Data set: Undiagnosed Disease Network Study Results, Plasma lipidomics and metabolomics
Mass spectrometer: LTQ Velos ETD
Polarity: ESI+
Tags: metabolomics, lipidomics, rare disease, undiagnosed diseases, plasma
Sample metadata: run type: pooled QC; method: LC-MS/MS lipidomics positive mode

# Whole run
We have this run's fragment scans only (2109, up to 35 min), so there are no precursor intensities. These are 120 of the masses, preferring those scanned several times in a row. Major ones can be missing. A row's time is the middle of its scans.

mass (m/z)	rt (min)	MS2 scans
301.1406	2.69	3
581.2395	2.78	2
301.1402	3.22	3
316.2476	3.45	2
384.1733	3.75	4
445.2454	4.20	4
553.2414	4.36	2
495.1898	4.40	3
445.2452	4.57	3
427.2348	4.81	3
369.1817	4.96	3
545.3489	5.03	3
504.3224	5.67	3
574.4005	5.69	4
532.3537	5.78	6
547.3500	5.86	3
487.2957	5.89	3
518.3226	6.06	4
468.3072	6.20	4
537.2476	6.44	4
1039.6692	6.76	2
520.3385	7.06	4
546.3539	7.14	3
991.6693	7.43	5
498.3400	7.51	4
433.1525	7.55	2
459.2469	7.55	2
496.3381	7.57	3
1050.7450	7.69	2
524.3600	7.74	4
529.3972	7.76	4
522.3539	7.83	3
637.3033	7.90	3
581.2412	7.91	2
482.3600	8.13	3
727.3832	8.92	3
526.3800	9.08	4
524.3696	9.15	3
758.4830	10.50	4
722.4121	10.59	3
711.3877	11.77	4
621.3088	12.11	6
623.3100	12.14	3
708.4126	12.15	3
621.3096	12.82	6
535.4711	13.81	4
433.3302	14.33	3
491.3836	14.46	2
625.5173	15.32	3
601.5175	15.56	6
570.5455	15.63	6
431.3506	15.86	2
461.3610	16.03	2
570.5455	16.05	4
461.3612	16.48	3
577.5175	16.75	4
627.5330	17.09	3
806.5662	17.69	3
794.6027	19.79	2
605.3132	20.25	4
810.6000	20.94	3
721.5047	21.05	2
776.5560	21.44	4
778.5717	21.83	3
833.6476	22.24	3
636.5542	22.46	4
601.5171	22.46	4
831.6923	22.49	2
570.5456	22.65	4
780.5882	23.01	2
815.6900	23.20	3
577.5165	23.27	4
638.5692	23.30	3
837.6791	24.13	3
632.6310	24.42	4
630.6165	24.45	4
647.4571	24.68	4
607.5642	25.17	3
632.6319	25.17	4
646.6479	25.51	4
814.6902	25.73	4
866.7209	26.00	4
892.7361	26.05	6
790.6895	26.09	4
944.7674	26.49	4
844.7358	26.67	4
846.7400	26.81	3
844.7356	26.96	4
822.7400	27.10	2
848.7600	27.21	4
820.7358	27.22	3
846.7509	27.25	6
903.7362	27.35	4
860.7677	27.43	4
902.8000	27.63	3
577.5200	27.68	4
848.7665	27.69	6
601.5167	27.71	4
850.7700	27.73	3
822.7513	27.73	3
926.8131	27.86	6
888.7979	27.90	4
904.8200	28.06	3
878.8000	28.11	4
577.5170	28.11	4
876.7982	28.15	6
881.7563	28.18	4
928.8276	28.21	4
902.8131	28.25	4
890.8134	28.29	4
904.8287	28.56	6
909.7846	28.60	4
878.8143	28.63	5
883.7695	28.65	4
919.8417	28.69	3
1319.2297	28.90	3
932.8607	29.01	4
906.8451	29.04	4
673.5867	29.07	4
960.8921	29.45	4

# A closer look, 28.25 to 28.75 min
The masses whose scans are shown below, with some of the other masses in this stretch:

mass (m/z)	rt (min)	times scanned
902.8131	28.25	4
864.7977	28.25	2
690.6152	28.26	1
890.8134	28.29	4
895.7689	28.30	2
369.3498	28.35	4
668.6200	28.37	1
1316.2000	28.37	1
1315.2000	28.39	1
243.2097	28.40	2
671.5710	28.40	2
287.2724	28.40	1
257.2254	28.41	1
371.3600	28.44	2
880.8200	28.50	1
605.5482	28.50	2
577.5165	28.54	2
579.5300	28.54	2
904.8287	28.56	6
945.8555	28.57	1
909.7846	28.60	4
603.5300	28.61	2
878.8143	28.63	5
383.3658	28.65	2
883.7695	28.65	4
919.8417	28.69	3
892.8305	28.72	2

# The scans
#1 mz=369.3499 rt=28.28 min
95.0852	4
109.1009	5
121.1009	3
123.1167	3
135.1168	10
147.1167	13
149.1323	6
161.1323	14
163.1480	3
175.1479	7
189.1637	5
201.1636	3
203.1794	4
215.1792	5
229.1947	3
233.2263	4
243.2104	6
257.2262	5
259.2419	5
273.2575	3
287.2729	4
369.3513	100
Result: Ion formula C27H45+; adduct and structure open. Estimated probability 1.00. Likely class: Steroids and steroid derivatives.
Annotated peaks: 369.3513 precursor | 287.2729 C21H35+ | 273.2575 C20H33+ | 259.2419 C19H31+ | 257.2262 C19H29+ | 243.2104 C18H27+ | 233.2263 C17H29+ | 229.1947 C17H25+ | 215.1792 C16H23+ | 203.1794 C15H23+ | 201.1636 C15H21+ | 189.1637 C14H21+ | 175.1479 C13H19+ | 163.1480 C12H19+ | 161.1323 C12H17+ | 149.1323 C11H17+ | 147.1167 C11H15+ | 135.1168 C10H15+ | 123.1167 C9H15+ | 121.1009 C9H13+ | 109.1009 C8H13+ | 95.0852 C7H11+

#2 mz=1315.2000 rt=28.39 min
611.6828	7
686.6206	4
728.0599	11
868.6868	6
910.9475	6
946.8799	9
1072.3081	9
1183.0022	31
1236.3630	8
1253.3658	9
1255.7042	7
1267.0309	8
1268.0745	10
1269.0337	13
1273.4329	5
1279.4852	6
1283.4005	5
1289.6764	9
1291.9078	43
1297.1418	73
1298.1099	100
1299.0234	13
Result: Ion formula C90H156NO4+; adduct and structure open. Another ion of the same compound would help confirm this. Some main peaks are unassigned, so the spectrum may be mixed.

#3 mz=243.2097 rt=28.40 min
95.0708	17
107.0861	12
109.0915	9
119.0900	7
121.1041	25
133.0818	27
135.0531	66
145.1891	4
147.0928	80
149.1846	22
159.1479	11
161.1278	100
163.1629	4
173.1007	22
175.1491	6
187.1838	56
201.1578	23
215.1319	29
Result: Ion formula C18H27+; adduct and structure open. This scan alone may not settle the call. Some main peaks are unassigned, so the spectrum may be mixed.

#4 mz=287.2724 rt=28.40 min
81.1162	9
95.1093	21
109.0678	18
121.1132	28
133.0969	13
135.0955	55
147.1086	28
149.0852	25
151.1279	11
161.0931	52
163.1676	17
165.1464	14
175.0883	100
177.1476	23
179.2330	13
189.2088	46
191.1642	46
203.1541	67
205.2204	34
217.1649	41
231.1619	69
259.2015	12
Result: Ion formula C21H35+; adduct and structure open. This scan alone may not settle the call. Some main peaks are unassigned, so the spectrum may be mixed.

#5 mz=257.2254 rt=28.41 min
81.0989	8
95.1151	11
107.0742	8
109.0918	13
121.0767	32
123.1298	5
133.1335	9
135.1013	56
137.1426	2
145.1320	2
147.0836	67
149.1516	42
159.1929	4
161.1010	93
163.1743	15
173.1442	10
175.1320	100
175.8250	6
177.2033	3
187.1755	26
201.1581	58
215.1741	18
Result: Ion formula C19H29+; adduct and structure open. This scan alone may not settle the call. Some main peaks are unassigned, so the spectrum may be mixed.

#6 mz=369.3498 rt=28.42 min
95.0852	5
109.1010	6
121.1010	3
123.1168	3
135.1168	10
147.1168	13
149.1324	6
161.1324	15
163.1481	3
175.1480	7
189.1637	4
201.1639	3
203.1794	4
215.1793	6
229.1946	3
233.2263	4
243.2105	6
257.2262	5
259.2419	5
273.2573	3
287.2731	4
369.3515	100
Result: Ion formula C27H45+; adduct and structure open. Estimated probability 1.00. Likely class: Steroids and steroid derivatives.
Annotated peaks: 369.3515 precursor | 287.2731 C21H35+ | 273.2573 C20H33+ | 259.2419 C19H31+ | 257.2262 C19H29+ | 243.2105 C18H27+ | 233.2263 C17H29+ | 229.1946 C17H25+ | 215.1793 C16H23+ | 203.1794 C15H23+ | 201.1639 C15H21+ | 189.1637 C14H21+ | 175.1480 C13H19+ | 163.1481 C12H19+ | 161.1324 C12H17+ | 149.1324 C11H17+ | 147.1168 C11H15+ | 135.1168 C10H15+ | 123.1168 C9H15+ | 121.1010 C9H13+ | 109.1010 C8H13+ | 95.0852 C7H11+

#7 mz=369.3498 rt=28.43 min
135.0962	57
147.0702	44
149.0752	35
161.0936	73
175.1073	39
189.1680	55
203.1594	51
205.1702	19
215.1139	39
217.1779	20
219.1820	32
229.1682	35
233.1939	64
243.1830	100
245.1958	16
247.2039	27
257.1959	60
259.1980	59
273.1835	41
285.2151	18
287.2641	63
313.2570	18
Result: Ion formula C27H45+; adduct and structure open. This scan alone may not settle the call. Some main peaks are unassigned, so the spectrum may be mixed.

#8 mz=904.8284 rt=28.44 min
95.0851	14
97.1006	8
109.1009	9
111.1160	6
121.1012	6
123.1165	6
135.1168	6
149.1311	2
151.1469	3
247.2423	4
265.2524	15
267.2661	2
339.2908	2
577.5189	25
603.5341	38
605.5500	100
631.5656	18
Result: Level 3: TG 54:2 | C57H106O6 | [M+NH4]+.
Annotated peaks: 631.5656 C41H75O4+ | 605.5500 C39H73O4+ | 603.5341 C39H71O4+ | 577.5189 C37H69O4+ | 265.2524 C18H33O+ | 247.2423 C18H31+ | 135.1168 C10H15+ | 123.1165 C9H15+ | 121.1012 C9H13+ | 111.1160 C8H15+ | 109.1009 C8H13+ | 97.1006 C7H13+ | 95.0851 C7H11+

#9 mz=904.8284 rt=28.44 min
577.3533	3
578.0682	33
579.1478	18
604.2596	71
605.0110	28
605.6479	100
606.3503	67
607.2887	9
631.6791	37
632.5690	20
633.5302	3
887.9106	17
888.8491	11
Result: Ion formula probably C57H110NO6+. Some main peaks are unassigned, so the spectrum may be mixed.

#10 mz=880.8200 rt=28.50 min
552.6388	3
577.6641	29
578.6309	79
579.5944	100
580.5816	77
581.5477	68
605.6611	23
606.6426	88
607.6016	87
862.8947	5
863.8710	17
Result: Ion formula probably C55H108NO6+. The selected precursor is its M+2 isotope peak. Estimated probability 0.55.

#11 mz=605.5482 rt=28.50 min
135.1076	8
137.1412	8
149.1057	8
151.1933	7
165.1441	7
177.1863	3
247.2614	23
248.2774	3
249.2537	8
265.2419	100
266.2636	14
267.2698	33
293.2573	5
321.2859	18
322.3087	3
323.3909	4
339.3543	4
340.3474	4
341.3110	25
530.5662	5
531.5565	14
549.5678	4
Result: Ion formula probably C39H73O4+.

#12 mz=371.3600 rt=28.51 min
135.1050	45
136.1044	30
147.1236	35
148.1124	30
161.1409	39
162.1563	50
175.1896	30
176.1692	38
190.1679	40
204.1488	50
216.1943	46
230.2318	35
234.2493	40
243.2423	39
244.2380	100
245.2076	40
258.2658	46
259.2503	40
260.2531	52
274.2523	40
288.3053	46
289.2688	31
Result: Low-mass fragments fit 148.1124 C10H14N+, 147.1236 C5H15N4O+.

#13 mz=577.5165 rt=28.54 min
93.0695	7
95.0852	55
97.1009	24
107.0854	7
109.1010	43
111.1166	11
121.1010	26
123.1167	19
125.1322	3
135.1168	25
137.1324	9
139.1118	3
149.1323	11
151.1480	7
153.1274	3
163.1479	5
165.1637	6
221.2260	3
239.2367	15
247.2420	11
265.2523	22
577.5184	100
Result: Ion formula C37H69O4+; adduct and structure open. Estimated probability 1.00. Likely class: Glycerolipids.
Annotated peaks: 577.5184 precursor | 265.2523 C18H33O+ | 247.2420 C18H31+ | 239.2367 C16H31O+ | 221.2260 C16H29+ | 165.1637 C12H21+ | 163.1479 C12H19+ | 153.1274 C10H17O+ | 151.1480 C11H19+ | 149.1323 C11H17+ | 139.1118 C9H15O+ | 137.1324 C10H17+ | 135.1168 C10H15+ | 125.1322 C9H17+ | 123.1167 C9H15+ | 121.1010 C9H13+ | 111.1166 C8H15+ | 109.1010 C8H13+ | 107.0854 C8H11+ | 97.1009 C7H13+ | 95.0852 C7H11+ | 93.0695 C7H9+

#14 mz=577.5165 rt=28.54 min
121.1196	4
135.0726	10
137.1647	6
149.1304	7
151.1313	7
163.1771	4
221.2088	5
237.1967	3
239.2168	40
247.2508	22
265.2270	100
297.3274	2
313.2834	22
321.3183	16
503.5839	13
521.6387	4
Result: Ion formula C37H69O4+; adduct and structure open. This scan alone may not settle the call.

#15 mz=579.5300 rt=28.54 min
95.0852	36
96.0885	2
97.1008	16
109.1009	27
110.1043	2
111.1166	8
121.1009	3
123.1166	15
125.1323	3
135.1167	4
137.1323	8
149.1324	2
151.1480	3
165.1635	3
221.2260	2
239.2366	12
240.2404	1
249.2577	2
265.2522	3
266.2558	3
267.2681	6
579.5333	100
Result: Ion formula probably C37H71O4+.
Annotated peaks: 579.5333 precursor | 267.2681 C18H35O+ | 265.2522 C18H33O+ | 249.2577 C18H33+ | 239.2366 C16H31O+ | 221.2260 C16H29+ | 165.1635 C12H21+ | 151.1480 C11H19+ | 149.1324 C11H17+ | 137.1323 C10H17+ | 135.1167 C10H15+ | 125.1323 C9H17+ | 123.1166 C9H15+ | 121.1009 C9H13+ | 111.1166 C8H15+ | 109.1009 C8H13+ | 97.1008 C7H13+ | 95.0852 C7H11+

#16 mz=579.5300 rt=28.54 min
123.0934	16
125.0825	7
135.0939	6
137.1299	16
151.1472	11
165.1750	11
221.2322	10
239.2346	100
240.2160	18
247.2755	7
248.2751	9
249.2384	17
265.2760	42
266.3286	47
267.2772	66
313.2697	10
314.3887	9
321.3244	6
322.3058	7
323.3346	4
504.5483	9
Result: Ion formula C37H71O4+; adduct and structure open. This scan alone may not settle the call.

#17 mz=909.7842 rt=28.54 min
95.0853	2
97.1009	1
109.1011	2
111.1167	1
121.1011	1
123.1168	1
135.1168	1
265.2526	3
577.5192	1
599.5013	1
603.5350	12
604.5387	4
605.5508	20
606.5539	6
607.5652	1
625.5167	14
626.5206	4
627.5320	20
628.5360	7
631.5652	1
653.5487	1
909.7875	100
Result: Appears at about the same time as scan 8, and together they fit one molecule, C57H106O6, as [M+NH4]+ there and [M+Na]+ here. So this ion is probably C57H106NaO6+.
Annotated peaks: 909.7875 precursor | 653.5487 C41H74NaO4+ | 631.5652 C41H75O4+ | 625.5167 C39H70NaO4+ | 607.5652 C39H75O4+ | 605.5508 C39H73O4+ | 603.5350 C39H71O4+ | 577.5192 C37H69O4+ | 265.2526 C18H33O+ | 135.1168 C10H15+ | 123.1168 C9H15+ | 121.1011 C9H13+ | 111.1167 C8H15+ | 109.1011 C8H13+ | 97.1009 C7H13+ | 95.0853 C7H11+

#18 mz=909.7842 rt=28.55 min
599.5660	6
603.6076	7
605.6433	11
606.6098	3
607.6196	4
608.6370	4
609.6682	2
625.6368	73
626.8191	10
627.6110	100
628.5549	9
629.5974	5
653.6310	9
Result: Comes out with scan 8, and the two masses fit one molecule, C57H106O6, as [M+NH4]+ there and [M+Na]+ here. That would make the ion C57H106NaO6+.

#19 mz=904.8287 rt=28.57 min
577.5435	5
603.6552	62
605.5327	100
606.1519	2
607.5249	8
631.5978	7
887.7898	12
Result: Ion formula probably C57H110NO6+. This scan alone may not settle the call.

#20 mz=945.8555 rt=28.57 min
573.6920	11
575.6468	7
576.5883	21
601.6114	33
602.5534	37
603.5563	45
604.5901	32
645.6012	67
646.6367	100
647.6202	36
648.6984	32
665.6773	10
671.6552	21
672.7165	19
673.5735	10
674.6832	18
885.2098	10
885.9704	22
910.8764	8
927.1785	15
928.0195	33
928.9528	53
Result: Ion formula probably C59H113N2O6+. Another ion of the same compound would help confirm this. Estimated probability 0.83.
Annotated peaks: 673.5735 C43H77O5+ | 671.6552 C42H87O5+ | 665.6773 C44H89O3+ | 648.6984 C44H90NO+ | 645.6012 C39H81O6+ | 603.5563 C36H75O6+ | 575.6468 C41H83+

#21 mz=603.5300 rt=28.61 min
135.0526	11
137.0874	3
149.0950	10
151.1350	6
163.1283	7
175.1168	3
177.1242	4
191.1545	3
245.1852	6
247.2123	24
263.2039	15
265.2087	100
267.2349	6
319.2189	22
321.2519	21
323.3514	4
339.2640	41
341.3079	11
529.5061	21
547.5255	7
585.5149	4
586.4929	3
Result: Ion formula C39H71O4+; adduct and structure open. This scan alone may not settle the call.

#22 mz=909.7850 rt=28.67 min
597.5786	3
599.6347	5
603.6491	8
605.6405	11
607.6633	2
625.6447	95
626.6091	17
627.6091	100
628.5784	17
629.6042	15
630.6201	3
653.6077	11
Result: This mass peaks at the same time as that of scan 8, and together they fit one molecule, C57H106O6, as [M+NH4]+ there and [M+Na]+ here. The ion is then C57H106NaO6+.

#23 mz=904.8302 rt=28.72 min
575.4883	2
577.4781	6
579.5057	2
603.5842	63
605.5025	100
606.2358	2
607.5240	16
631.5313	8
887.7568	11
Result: Ion formula probably C57H110NO6+. Estimated probability 0.76.
Annotated peaks: 605.5025 C37H67NO5+•

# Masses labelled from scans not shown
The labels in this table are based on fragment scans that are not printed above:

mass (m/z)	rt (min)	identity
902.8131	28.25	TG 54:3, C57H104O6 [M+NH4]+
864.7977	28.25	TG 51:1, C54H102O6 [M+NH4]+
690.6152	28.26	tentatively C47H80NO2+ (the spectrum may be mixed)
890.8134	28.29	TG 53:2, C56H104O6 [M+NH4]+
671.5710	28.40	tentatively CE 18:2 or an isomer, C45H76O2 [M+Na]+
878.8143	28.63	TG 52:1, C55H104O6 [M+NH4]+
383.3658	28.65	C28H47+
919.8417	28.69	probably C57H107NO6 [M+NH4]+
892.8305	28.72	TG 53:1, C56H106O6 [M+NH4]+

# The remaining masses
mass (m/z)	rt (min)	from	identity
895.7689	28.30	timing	probably [M+Na]+ of the molecule that gives 890.8134 (TG 53:2)
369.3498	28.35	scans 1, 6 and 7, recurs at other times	C27H45+ (perhaps background, or a peak's tail)
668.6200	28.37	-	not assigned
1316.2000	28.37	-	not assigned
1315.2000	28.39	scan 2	probably C90H156NO4+ (the spectrum may be mixed)
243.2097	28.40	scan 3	probably C18H27+ (the spectrum may be mixed)
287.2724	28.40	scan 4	probably C21H35+ (the spectrum may be mixed)
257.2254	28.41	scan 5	probably C19H29+ (the spectrum may be mixed)
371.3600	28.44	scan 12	not assigned
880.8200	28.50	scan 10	perhaps an isotope peak of C55H108NO6+
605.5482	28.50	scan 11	tentatively C39H73O4+
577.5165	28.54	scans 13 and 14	C37H69O4+
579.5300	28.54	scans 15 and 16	tentatively C37H71O4+
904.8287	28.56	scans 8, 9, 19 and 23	TG 54:2, C57H106O6 [M+NH4]+
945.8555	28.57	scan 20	tentatively C59H113N2O6+
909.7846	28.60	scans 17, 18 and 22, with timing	probably [M+Na]+ of the molecule that gives 904.8287 (TG 54:2)
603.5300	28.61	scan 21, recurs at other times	probably C39H71O4+ (perhaps background, or a peak's tail)
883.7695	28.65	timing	probably [M+Na]+ of the molecule that gives 878.8143 (TG 52:1)

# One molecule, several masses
- At 28.29 min, 2 masses probably come from one molecule, TG 53:2 (C56H104O6): 890.8134 [M+NH4]+ and 895.7689 [M+Na]+.
- At 28.56 min, 2 masses probably come from one molecule, TG 54:2 (C57H106O6): 904.8287 [M+NH4]+ and 909.7846 [M+Na]+.
- At 28.63 min, 2 masses probably come from one molecule, TG 52:1 (C55H104O6): 878.8143 [M+NH4]+ and 883.7695 [M+Na]+.